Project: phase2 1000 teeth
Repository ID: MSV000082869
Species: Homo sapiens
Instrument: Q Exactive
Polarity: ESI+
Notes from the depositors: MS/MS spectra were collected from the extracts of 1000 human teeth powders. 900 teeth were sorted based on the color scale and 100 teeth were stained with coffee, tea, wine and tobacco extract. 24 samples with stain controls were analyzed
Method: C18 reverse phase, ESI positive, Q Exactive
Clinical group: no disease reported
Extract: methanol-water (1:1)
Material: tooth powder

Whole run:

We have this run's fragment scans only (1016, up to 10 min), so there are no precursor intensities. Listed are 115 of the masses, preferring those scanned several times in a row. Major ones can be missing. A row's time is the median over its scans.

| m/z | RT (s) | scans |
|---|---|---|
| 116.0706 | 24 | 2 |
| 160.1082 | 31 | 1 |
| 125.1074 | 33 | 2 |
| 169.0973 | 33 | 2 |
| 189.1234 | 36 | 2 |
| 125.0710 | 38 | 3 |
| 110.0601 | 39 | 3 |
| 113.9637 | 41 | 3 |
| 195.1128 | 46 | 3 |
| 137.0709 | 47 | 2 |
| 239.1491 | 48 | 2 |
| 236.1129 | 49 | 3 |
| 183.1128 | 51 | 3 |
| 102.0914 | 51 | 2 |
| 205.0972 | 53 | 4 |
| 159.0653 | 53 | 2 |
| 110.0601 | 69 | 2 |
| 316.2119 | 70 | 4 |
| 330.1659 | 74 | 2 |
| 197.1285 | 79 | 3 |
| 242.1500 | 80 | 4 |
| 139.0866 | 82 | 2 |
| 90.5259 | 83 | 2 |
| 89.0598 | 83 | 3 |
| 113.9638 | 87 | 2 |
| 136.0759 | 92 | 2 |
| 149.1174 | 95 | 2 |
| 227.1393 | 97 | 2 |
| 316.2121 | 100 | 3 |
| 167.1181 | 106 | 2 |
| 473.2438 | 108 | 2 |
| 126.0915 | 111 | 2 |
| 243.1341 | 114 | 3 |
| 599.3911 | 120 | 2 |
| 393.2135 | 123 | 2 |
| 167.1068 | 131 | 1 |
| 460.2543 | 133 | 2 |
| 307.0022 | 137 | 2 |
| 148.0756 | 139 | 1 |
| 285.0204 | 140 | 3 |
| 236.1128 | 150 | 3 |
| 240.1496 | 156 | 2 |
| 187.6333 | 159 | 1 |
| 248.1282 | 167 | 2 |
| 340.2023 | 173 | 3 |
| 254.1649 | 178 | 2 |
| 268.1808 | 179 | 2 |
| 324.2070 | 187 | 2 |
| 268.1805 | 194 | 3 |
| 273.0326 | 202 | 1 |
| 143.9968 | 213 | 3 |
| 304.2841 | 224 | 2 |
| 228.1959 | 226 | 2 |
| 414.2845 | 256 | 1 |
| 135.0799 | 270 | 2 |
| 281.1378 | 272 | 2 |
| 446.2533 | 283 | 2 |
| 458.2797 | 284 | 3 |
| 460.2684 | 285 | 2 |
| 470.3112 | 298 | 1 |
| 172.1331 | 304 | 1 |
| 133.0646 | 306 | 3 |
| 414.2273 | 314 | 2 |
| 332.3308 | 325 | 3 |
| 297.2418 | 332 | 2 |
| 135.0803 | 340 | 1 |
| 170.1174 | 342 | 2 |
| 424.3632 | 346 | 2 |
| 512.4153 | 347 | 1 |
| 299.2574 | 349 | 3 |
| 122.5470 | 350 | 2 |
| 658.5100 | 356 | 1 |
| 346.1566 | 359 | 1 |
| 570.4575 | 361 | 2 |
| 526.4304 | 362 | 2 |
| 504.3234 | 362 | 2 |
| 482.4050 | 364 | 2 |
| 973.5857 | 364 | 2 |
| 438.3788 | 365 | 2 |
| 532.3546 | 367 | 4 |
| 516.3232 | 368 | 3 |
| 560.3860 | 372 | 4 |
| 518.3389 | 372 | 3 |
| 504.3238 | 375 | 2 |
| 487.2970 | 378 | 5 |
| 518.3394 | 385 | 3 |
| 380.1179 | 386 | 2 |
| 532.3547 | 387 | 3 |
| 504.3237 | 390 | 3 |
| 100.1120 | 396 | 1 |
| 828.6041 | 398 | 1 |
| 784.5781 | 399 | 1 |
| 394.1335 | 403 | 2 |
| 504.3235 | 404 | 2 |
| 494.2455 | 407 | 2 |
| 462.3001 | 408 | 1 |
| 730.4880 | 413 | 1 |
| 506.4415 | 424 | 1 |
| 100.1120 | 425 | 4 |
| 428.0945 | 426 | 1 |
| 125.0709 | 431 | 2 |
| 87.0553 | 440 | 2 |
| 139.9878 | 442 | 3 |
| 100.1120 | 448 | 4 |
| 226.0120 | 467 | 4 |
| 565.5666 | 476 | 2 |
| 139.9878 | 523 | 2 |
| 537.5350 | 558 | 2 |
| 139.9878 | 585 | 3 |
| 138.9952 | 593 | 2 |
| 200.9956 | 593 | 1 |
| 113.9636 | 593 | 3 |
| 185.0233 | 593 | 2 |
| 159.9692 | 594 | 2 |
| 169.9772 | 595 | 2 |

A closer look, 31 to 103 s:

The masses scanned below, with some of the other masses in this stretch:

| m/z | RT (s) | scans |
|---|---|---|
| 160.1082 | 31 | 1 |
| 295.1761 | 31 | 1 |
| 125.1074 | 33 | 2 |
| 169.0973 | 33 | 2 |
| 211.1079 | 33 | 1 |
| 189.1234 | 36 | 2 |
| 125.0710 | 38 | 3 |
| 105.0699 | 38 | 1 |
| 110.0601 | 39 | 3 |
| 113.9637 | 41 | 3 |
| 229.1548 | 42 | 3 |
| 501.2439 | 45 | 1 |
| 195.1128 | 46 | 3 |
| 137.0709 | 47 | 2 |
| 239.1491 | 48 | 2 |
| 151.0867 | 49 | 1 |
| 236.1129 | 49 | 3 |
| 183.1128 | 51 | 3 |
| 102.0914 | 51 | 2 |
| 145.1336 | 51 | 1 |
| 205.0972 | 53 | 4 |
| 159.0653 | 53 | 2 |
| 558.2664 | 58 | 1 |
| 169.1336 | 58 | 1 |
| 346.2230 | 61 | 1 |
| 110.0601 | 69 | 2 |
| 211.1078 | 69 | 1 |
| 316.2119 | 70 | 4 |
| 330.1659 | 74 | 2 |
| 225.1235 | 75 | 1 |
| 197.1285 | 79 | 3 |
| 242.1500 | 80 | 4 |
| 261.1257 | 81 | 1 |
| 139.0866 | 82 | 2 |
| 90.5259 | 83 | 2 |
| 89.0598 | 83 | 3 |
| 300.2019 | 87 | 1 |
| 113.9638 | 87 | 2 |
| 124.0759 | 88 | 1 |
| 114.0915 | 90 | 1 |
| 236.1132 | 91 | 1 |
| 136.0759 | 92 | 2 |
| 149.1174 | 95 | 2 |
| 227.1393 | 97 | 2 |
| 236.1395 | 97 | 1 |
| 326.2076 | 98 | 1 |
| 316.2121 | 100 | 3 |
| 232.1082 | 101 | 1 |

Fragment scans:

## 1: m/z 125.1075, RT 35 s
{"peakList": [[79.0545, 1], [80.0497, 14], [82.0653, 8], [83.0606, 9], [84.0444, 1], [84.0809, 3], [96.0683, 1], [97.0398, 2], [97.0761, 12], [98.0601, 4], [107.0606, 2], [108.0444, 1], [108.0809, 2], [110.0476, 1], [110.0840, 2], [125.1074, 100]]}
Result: The ion is C7H13N2+.
Assigned peaks:
  79.0545 = C6H7+ (CH6N2 lost)
  80.0497 = C5H6N+ (C2H7N lost)
  82.0653 = C5H8N+ (C2H5N lost)
  83.0606 = C4H7N2+ (C3H6 lost)
  84.0809 = C5H10N+ (C2H3N lost)
  97.0761 = C5H9N2+ (C2H4 lost)
  108.0809 = C7H10N+ (NH3 lost)
  125.1074 = C7H13N2+ (precursor)

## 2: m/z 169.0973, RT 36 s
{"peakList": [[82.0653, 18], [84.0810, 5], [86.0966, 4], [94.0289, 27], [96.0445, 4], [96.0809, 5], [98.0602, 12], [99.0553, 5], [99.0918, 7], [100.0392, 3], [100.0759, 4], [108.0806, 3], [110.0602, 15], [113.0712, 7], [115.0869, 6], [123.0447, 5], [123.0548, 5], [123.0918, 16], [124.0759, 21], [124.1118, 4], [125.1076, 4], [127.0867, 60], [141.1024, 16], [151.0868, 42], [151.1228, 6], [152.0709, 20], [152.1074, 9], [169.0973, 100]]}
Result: The ion is C8H13N2O2+.
Assigned peaks:
  82.0653 = C5H8N+ (C3H5NO2 lost)
  84.0810 = C5H10N+ (C3H3NO2 lost)
  86.0966 = C5H12N+ (C3HNO2 lost)
  94.0289 = C5H4NO+ (C3H9NO lost)
  96.0445 = C5H6NO+ (C3H7NO lost)
  96.0809 = C6H10N+ (C2H3NO2 lost)
  98.0602 = C5H8NO+ (C3H5NO lost)
  99.0553 = C4H7N2O+ (C4H6O lost)
  99.0918 = C5H11N2+ (C3H2O2 lost)
  100.0392 = C4H6NO2+ (C4H7N lost)
  100.0759 = C5H10NO+ (C3H3NO lost)
  108.0806 = C7H10N+ (CH3NO2 lost)
  110.0602 = C6H8NO+ (C2H5NO lost)
  113.0712 = C5H9N2O+ (C3H4O lost)
  115.0869 = C5H11N2O+ (C3H2O lost)
  123.0447 = C7H7O2+ (CH6N2 lost)
  123.0548 = C6H7N2O+ (C2H6O lost)
  123.0918 = C7H11N2+ (CH2O2 lost)
  124.0759 = C7H10NO+ (CH3NO lost)
  125.1076 = C7H13N2+ (CO2 lost)
  127.0867 = C6H11N2O+ (C2H2O lost)
  141.1024 = C7H13N2O+ (CO lost)
  151.0868 = C8H11N2O+ (H2O lost)
  152.0709 = C8H10NO2+ (NH3 lost)
  169.0973 = C8H13N2O2+ (precursor)

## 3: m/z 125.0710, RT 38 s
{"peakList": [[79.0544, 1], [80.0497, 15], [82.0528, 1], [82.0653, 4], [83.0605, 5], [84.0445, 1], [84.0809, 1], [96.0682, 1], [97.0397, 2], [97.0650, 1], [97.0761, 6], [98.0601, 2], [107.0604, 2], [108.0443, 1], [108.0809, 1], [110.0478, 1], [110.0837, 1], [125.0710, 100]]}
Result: C6H9N2O+; most likely C6H8N2O as [M+H]+. No structure assigned.
Structure candidates for C6H8N2O [M+H]+, most likely first:
  5-ethyl-1H-pyrimidin-2-one, CCc1cnc(=O)[nH]c1: 0.10
  5-prop-2-enyl-1H-imidazol-4-ol, C=CCc1[nH]cnc1O: 0.04
  not listed: 0.86
Assigned peaks:
  80.0497 = C5H6N+ (CH3NO lost)
  82.0653 = C5H8N+ (HNCO lost)
  83.0605 = C4H7N2+ (C2H2O lost)
  97.0397 = C4H5N2O+ (C2H4 lost)
  97.0761 = C5H9N2+ (CO lost)
  98.0601 = C5H8NO+ (HCN lost)
  107.0604 = C6H7N2+ (H2O lost)
  108.0443 = C6H6NO+ (NH3 lost)
  125.0710 = C6H9N2O+ (precursor)

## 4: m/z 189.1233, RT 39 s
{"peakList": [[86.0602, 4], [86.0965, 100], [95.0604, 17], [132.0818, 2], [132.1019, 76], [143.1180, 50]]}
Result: C8H17N2O3+; most likely C8H16N2O3 as [M+H]+. No structure assigned.
Structure candidates for C8H16N2O3 [M+H]+, most likely first:
  Gly-Ile, CCC(C)C(NC(=O)CN)C(=O)O: 0.15
  Gly-Leu, CC(C)CC(NC(=O)CN)C(=O)O: 0.12
  not listed: 0.73
Assigned peaks:
  86.0602 = C4H8NO+ (C4H9NO2 lost)
  86.0965 = C5H12N+ (C3H5NO3 lost)
  95.0604 = C5H7N2+
  132.1019 = C6H14NO2+ (C2H3NO lost)
  143.1180 = C7H15N2O+ (CH2O2 lost)

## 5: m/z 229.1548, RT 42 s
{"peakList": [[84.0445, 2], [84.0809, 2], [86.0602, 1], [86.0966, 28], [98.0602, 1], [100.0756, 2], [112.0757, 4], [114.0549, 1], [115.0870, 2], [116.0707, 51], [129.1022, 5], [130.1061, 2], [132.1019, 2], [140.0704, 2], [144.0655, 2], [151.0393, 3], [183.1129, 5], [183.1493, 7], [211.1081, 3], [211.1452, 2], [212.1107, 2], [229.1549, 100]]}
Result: C11H21N2O3+; most likely C11H20N2O3 as [M+H]+. No structure assigned.
Structure candidates for C11H20N2O3 [M+H]+, most likely first:
  Leucylproline, CC(C)CC(N)C(=O)N1CCCC1C(=O)O: 0.05
  Pro-ile, CCC(C)C(NC(=O)C1CCCN1)C(=O)O: 0.04
  H-Ile-Pro-OH, CCC(C)C(N)C(=O)N1CCCC1C(=O)O: 0.04
  not listed: 0.87
Assigned peaks:
  84.0445 = C4H6NO+ (C7H15NO2 lost)
  86.0966 = C5H12N+ (C6H9NO3 lost)
  112.0757 = C6H10NO+ (C5H11NO2 lost)
  115.0870 = C5H11N2O+ (C6H10O2 lost)
  116.0707 = C5H10NO2+ (C6H11NO lost)
  129.1022 = C6H13N2O+ (C5H8O2 lost)
  132.1019 = C6H14NO2+ (C5H7NO lost)
  183.1129 = C9H15N2O2+ (C2H6O lost)
  183.1493 = C10H19N2O+ (CH2O2 lost)
  229.1549 = C11H21N2O3+ (precursor)

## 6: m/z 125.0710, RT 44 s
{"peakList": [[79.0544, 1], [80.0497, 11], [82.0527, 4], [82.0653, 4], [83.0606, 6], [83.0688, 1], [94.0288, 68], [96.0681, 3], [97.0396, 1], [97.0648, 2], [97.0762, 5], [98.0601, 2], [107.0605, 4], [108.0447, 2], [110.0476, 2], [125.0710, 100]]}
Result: The ion is C6H9N2O+.
Assigned peaks:
  80.0497 = C5H6N+ (CH3NO lost)
  82.0653 = C5H8N+ (HNCO lost)
  83.0606 = C4H7N2+ (C2H2O lost)
  94.0288 = C5H4NO+ (CH5N lost)
  97.0762 = C5H9N2+ (CO lost)
  107.0605 = C6H7N2+ (H2O lost)
  125.0710 = C6H9N2O+ (precursor)

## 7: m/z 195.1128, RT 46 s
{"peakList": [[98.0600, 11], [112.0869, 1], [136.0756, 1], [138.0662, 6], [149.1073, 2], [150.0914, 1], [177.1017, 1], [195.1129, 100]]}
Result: The ion is C10H15N2O2+.
Assigned peaks:
  98.0600 = C5H8NO+ (C5H7NO lost)
  136.0756 = C8H10NO+ (C2H5NO lost)
  149.1073 = C9H13N2+ (CH2O2 lost)
  150.0914 = C9H12NO+ (CH3NO lost)
  177.1017 = C10H13N2O+ (H2O lost)
  195.1129 = C10H15N2O2+ (precursor)

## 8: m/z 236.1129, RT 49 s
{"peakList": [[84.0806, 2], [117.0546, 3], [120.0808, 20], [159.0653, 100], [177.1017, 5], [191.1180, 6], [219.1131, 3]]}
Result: The ion is C9H18NO6+.
Assigned peaks:
  159.0653 = C7H11O4+ (C2H7NO2 lost)

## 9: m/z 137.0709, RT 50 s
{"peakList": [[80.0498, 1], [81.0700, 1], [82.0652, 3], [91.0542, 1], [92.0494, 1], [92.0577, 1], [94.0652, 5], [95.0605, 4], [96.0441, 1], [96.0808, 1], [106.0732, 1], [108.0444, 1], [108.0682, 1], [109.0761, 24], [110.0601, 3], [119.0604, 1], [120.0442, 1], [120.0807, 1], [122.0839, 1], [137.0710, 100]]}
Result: The ion is C7H9N2O+.
Assigned peaks:
  80.0498 = C5H6N+ (C2H3NO lost)
  82.0652 = C5H8N+ (C2HNO lost)
  92.0494 = C6H6N+ (CH3NO lost)
  94.0652 = C6H8N+ (HNCO lost)
  95.0605 = C5H7N2+ (C2H2O lost)
  96.0441 = C5H6NO+ (C2H3N lost)
  109.0761 = C6H9N2+ (CO lost)
  110.0601 = C6H8NO+ (HCN lost)
  137.0710 = C7H9N2O+ (precursor)

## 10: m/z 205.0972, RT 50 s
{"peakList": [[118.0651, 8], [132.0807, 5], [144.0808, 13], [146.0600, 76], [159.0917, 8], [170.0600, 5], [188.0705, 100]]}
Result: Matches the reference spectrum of Tryptophan. Formula C11H12N2O2, ion [M+H]+, structure c1ccc2[nH]cc(CC(N)C(=O)O)c2c1. Alternative with the same formula: O=C(O)CNCc1c[nH]c2ccccc12.
Assigned peaks:
  118.0651 = C8H8N+ (C3H5NO2 lost)
  132.0807 = C9H10N+ (C2H3NO2 lost)
  144.0808 = C10H10N+ (CH3NO2 lost)
  146.0600 = C9H8NO+ (C2H5NO lost)
  159.0917 = C10H11N2+ (CH2O2 lost)
  170.0600 = C11H8NO+ (H2O + NH3 lost)
  188.0705 = C11H10NO2+ (NH3 lost)

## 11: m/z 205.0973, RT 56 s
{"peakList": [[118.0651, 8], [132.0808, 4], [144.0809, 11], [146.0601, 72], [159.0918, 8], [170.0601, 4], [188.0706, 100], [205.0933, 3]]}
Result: Tryptophan, C11H12N2O2, [M+H]+, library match (level 2). SMILES NC(Cc1c[nH]c2ccccc12)C(=O)O Alternative with the same formula: O=C(O)CNCc1c[nH]c2ccccc12.
Assigned peaks:
  118.0651 = C8H8N+ (C3H5NO2 lost)
  132.0808 = C9H10N+ (C2H3NO2 lost)
  144.0809 = C10H10N+ (CH3NO2 lost)
  146.0601 = C9H8NO+ (C2H5NO lost)
  159.0918 = C10H11N2+ (CH2O2 lost)
  170.0601 = C11H8NO+ (H2O + NH3 lost)
  188.0706 = C11H10NO2+ (NH3 lost)

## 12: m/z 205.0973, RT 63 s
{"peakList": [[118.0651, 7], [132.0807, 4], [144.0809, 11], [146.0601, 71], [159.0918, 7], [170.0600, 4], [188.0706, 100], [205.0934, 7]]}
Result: Tryptophan, C11H12N2O2, [M+H]+, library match (level 2). SMILES NC(Cc1c[nH]c2ccccc12)C(=O)O Ambiguous: O=C(O)CNCc1c[nH]c2ccccc12 fits too.
Assigned peaks:
  118.0651 = C8H8N+ (C3H5NO2 lost)
  132.0807 = C9H10N+ (C2H3NO2 lost)
  144.0809 = C10H10N+ (CH3NO2 lost)
  146.0601 = C9H8NO+ (C2H5NO lost)
  159.0918 = C10H11N2+ (CH2O2 lost)
  170.0600 = C11H8NO+ (H2O + NH3 lost)
  188.0706 = C11H10NO2+ (NH3 lost)

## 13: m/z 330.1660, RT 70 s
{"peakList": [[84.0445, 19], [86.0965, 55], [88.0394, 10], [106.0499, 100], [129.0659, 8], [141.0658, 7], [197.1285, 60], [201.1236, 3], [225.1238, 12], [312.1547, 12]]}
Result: The ion is C14H24N3O6+.
Structure candidates, most likely first:
  Glu-Leu-Ser, CC(C)CC(NC(=O)C(N)CCC(=O)O)C(=O)NC(CO)C(=O)O as [M+H-H2O]+: 0.12
  CC(C)CC(NC(=O)C1CCC(=O)N1)C(=O)NC(CO)C(=O)O as [M+H]+ (in silico): 0.07
  Glu-Ile-Ser, CCC(C)C(NC(=O)C(N)CCC(=O)O)C(=O)NC(CO)C(=O)O as [M+H-H2O]+: 0.04
  not listed: 0.77
Assigned peaks:
  84.0445 = C4H6NO+
  86.0965 = C5H12N+
  88.0394 = C3H6NO2+
  106.0499 = C3H8NO3+
  129.0659 = C5H9N2O2+
  141.0658 = C6H9N2O2+ (C8H15NO4 lost)
  197.1285 = C10H17N2O2+ (C4H7NO4 lost)
  225.1238 = C11H17N2O3+ (C3H7NO3 lost)
  312.1547 = C14H22N3O5+ (H2O lost)

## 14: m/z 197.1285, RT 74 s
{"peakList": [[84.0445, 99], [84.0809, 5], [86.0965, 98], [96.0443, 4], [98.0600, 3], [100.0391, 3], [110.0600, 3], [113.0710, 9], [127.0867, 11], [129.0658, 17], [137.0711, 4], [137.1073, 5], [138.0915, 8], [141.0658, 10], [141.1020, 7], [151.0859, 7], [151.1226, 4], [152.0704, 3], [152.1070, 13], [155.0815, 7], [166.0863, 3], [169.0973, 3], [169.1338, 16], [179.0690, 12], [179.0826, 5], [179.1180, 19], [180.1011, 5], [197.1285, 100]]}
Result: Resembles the [M+H]+ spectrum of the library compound (C=CC=CC(=O)NCCCCCN, m/z 183.1492); the precursor differs by +O -H2. (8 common, 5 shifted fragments) That gives C10H16N2O2 ([M+H]+). The formula is firmer than the structure.
Assigned peaks:
  84.0445 = C4H6NO+ (C6H11NO lost)
  84.0809 = C5H10N+ (C5H7NO2 lost)
  86.0965 = C5H12N+ (C5H5NO2 lost)
  96.0443 = C5H6NO+ (C5H11NO lost)
  98.0600 = C5H8NO+ (C5H9NO lost)
  110.0600 = C6H8NO+ (C4H9NO lost)
  113.0710 = C5H9N2O+ (C5H8O lost)
  127.0867 = C6H11N2O+ (C4H6O lost)
  137.0711 = C7H9N2O+ (C3H8O lost)
  137.1073 = C8H13N2+ (C2H4O2 lost)
  138.0915 = C8H12NO+ (C2H5NO lost)
  141.0658 = C6H9N2O2+ (C4H8 lost)
  141.1020 = C7H13N2O+ (C3H4O lost)
  151.0859 = C8H11N2O+ (C2H6O lost)
  152.0704 = C8H10NO2+ (C2H7N lost)
  152.1070 = C9H14NO+ (CH3NO lost)
  155.0815 = C7H11N2O2+ (C3H6 lost)
  166.0863 = C9H12NO2+ (CH5N lost)
  169.0973 = C8H13N2O2+ (C2H4 lost)
  169.1338 = C9H17N2O+ (CO lost)
  179.1180 = C10H15N2O+ (H2O lost)
  180.1011 = C10H14NO2+ (NH3 lost)
  197.1285 = C10H17N2O2+ (precursor)

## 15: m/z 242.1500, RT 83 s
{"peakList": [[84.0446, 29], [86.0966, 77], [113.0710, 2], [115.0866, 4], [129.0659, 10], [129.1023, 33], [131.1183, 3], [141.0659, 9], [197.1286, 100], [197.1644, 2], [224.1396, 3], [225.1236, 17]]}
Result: The ion is C11H20N3O3+.
Assigned peaks:
  84.0446 = C4H6NO+ (C7H14N2O2 lost)
  86.0966 = C5H12N+ (C6H8N2O3 lost)
  129.0659 = C5H9N2O2+ (C6H11NO lost)
  129.1023 = C6H13N2O+ (C5H7NO2 lost)
  141.0659 = C6H9N2O2+ (C5H11NO lost)
  197.1286 = C10H17N2O2+ (CH3NO lost)
  225.1236 = C11H17N2O3+ (NH3 lost)

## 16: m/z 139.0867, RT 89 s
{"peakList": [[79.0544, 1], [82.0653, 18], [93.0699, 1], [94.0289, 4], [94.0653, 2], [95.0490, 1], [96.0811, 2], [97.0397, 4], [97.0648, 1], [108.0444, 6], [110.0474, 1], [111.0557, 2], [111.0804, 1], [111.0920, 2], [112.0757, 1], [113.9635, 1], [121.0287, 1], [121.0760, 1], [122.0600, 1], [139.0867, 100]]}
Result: The ion is C7H11N2O+.
Assigned peaks:
  79.0544 = C6H7+ (CH4N2O lost)
  82.0653 = C5H8N+ (C2H3NO lost)
  94.0289 = C5H4NO+ (C2H7N lost)
  94.0653 = C6H8N+ (CH3NO lost)
  95.0490 = C6H7O+ (CH4N2 lost)
  96.0811 = C6H10N+ (HNCO lost)
  97.0397 = C4H5N2O+ (C3H6 lost)
  97.0648 = C6H9O+ (CH2N2 lost)
  108.0444 = C6H6NO+ (CH5N lost)
  111.0557 = C5H7N2O+ (C2H4 lost)
  111.0920 = C6H11N2+ (CO lost)
  121.0760 = C7H9N2+ (H2O lost)
  122.0600 = C7H8NO+ (NH3 lost)
  139.0867 = C7H11N2O+ (precursor)

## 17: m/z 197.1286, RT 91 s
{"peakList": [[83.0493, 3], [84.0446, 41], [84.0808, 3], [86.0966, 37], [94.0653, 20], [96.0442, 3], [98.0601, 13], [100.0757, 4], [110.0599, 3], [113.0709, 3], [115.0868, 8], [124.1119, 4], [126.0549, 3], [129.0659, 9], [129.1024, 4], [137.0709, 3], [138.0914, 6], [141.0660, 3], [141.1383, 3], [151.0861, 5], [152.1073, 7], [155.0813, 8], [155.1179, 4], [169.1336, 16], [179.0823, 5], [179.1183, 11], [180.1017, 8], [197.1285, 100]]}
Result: The ion is C10H17N2O2+.
Assigned peaks:
  83.0493 = C5H7O+ (C5H10N2O lost)
  84.0446 = C4H6NO+ (C6H11NO lost)
  84.0808 = C5H10N+ (C5H7NO2 lost)
  86.0966 = C5H12N+ (C5H5NO2 lost)
  94.0653 = C6H8N+ (C4H9NO2 lost)
  96.0442 = C5H6NO+ (C5H11NO lost)
  98.0601 = C5H8NO+ (C5H9NO lost)
  100.0757 = C5H10NO+ (C5H7NO lost)
  110.0599 = C6H8NO+ (C4H9NO lost)
  113.0709 = C5H9N2O+ (C5H8O lost)
  115.0868 = C5H11N2O+ (C5H6O lost)
  124.1119 = C8H14N+ (C2H3NO2 lost)
  126.0549 = C6H8NO2+ (C4H9N lost)
  129.0659 = C5H9N2O2+ (C5H8 lost)
  129.1024 = C6H13N2O+ (C4H4O lost)
  137.0709 = C7H9N2O+ (C3H8O lost)
  138.0914 = C8H12NO+ (C2H5NO lost)
  141.0660 = C6H9N2O2+ (C4H8 lost)
  141.1383 = C8H17N2+ (C2O2 lost)
  151.0861 = C8H11N2O+ (C2H6O lost)
  152.1073 = C9H14NO+ (CH3NO lost)
  155.0813 = C7H11N2O2+ (C3H6 lost)
  155.1179 = C8H15N2O+ (C2H2O lost)
  169.1336 = C9H17N2O+ (CO lost)
  179.1183 = C10H15N2O+ (H2O lost)
  180.1017 = C10H14NO2+ (NH3 lost)
  197.1285 = C10H17N2O2+ (precursor)

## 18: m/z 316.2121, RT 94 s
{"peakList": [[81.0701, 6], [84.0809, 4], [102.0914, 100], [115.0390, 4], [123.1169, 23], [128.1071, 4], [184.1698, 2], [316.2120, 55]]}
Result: C16H30NO5+; most likely C16H29NO5 as [M+H]+. No structure assigned.
Structure candidates for C16H29NO5 [M+H]+, most likely first:
  COC(=O)CCC(=O)OCCN1C(C)(C)CC(O)CC1(C)C: 0.11
  CC1(C)CC(OC(=O)CCCC(=O)O)CC(C)(C)N1CCO (in silico): 0.03
  COC(=O)CCC(=O)OC1CC(C)(C)N(CCO)C(C)(C)C1 (in silico): 0.03
  not listed: 0.83
Assigned peaks:
  81.0701 = C6H9+
  102.0914 = C5H12NO+
  123.1169 = C9H15+ (C7H15NO5 lost)
  316.2120 = C16H30NO5+ (precursor)

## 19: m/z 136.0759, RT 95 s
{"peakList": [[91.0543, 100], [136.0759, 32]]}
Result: The ion is C8H10NO+.
Assigned peaks:
  91.0543 = C7H7+ (CH3NO lost)
  136.0759 = C8H10NO+ (precursor)

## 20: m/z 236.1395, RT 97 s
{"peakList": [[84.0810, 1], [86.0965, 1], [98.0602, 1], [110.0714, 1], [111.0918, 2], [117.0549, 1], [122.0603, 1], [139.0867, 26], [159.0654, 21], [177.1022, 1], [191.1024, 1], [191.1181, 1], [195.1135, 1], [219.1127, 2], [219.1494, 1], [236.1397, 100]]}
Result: The ion is C12H18N3O2+.
Assigned peaks:
  111.0918 = C6H11N2+ (C6H7NO2 lost)
  139.0867 = C7H11N2O+ (C5H7NO lost)
  219.1127 = C12H15N2O2+ (NH3 lost)
  236.1397 = C12H18N3O2+ (precursor)

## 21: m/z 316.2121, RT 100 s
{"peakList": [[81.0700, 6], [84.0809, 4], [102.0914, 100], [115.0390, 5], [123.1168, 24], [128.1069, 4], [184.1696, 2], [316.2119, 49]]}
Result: C16H30NO5+; most likely C16H29NO5 as [M+H]+. No structure assigned.
Structure candidates for C16H29NO5 [M+H]+, most likely first:
  COC(=O)CCC(=O)OCCN1C(C)(C)CC(O)CC1(C)C: 0.11
  CC1(C)CC(OC(=O)CCCC(=O)O)CC(C)(C)N1CCO (in silico): 0.03
  COC(=O)CCC(=O)OC1CC(C)(C)N(CCO)C(C)(C)C1 (in silico): 0.03
  not listed: 0.83
Assigned peaks:
  81.0700 = C6H9+
  84.0809 = C5H10N+
  102.0914 = C5H12NO+
  115.0390 = C5H7O3+
  123.1168 = C9H15+ (C7H15NO5 lost)
  316.2119 = C16H30NO5+ (precursor)

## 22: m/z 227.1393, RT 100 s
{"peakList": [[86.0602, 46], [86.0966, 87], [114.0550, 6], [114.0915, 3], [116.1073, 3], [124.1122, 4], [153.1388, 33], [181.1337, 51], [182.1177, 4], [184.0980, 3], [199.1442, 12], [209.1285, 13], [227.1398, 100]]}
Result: C11H19N2O3+; most likely C11H18N2O3 as [M+H]+. No structure assigned.
Structure candidates for C11H18N2O3 [M+H]+, most likely first:
  CC(C)CC1NC(=O)C2C(O)CCN2C1=O: 0.27
  cyclo(L-Leu-L-4-Hyp), CC(C)CC1NC(=O)C2CC(O)CN2C1=O: 0.12
  cyclo(2-Hydroxy-Pro-Leu), CC(C)CC1NC(=O)C2(O)CCCN2C1=O: 0.09
  CCC(C)C1NC(=O)C2C(O)CCN2C1=O: 0.06
  CC(C)CC1N=C(O)C2CCC(O)N2C1=O: 0.06
  not listed: 0.40
Assigned peaks:
  86.0602 = C4H8NO+ (C7H11NO2 lost)
  86.0966 = C5H12N+ (C6H7NO3 lost)
  114.0550 = C5H8NO2+ (C6H11NO lost)
  124.1122 = C8H14N+ (C3H5NO3 lost)
  153.1388 = C9H17N2+ (C2H2O3 lost)
  181.1337 = C10H17N2O+ (CH2O2 lost)
  182.1177 = C10H16NO2+ (CH3NO lost)
  199.1442 = C10H19N2O2+ (CO lost)
  209.1285 = C11H17N2O2+ (H2O lost)
  227.1398 = C11H19N2O3+ (precursor)

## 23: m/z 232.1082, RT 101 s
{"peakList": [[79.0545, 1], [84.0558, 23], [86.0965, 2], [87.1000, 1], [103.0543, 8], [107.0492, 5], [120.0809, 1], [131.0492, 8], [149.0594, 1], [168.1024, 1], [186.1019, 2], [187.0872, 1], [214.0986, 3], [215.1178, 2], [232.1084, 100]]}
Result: C12H14N3O2+; most likely C12H13N3O2 as [M+H]+. No structure assigned.
Assigned peaks:
  79.0545 = C6H7+ (C6H7N3O2 lost)
  84.0558 = C3H6N3+ (C9H8O2 lost)
  103.0543 = C8H7+ (C4H7N3O2 lost)
  107.0492 = C7H7O+ (C5H7N3O lost)
  120.0809 = C8H10N+ (C4H4N2O2 lost)
  131.0492 = C9H7O+ (C3H7N3O lost)
  186.1019 = C11H12N3+ (CH2O2 lost)
  214.0986 = C12H12N3O+ (H2O lost)
  232.1084 = C12H14N3O2+ (precursor)

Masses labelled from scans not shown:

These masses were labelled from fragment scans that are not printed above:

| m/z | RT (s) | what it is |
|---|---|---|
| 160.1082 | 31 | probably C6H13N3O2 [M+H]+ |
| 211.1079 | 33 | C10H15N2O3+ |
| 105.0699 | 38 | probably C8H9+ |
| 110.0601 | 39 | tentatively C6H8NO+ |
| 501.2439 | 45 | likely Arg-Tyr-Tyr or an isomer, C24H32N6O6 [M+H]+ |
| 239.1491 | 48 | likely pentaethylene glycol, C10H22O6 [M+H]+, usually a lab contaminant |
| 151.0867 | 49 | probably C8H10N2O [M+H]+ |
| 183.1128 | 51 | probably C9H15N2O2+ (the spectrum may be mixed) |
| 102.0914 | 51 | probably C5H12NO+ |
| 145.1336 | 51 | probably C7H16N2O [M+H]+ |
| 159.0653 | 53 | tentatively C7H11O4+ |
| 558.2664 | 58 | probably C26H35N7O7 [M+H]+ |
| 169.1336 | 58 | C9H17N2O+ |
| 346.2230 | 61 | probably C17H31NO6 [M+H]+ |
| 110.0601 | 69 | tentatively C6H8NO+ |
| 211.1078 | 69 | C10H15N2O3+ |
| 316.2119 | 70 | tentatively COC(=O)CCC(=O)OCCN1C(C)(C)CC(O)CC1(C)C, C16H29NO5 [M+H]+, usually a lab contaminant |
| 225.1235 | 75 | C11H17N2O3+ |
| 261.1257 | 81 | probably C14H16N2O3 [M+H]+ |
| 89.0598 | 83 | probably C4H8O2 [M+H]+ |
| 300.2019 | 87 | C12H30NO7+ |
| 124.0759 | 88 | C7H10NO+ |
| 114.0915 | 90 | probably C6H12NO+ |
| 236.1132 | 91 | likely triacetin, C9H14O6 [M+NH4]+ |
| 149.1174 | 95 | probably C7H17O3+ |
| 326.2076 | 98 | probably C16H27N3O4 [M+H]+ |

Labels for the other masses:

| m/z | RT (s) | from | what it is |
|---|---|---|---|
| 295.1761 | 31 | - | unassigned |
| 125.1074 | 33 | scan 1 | C7H13N2+ |
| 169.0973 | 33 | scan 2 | C8H13N2O2+ |
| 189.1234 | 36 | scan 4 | probably C8H16N2O3 [M+H]+ |
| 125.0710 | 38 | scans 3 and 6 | probably C6H8N2O [M+H]+ |
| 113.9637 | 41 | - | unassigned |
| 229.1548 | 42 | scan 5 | probably C11H20N2O3 [M+H]+ |
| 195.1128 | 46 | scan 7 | C10H15N2O2+ |
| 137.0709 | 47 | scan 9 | C7H9N2O+ |
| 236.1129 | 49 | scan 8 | C9H18NO6+ |
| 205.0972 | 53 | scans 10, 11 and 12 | putatively Tryptophan or an isomer, C11H12N2O2 [M+H]+ |
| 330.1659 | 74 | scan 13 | C14H24N3O6+ |
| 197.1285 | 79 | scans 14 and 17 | probably C10H16N2O2 [M+H]+ |
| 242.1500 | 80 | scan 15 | C11H20N3O3+ |
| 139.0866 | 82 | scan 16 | C7H11N2O+ |
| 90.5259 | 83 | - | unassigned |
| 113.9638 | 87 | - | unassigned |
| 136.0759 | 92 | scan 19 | C8H10NO+ |
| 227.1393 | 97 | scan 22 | probably C11H18N2O3 [M+H]+ |
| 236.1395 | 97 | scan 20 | C12H18N3O2+ |
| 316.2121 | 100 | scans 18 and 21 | probably C16H29NO5 [M+H]+ |
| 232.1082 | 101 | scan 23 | probably C12H13N3O2 [M+H]+ |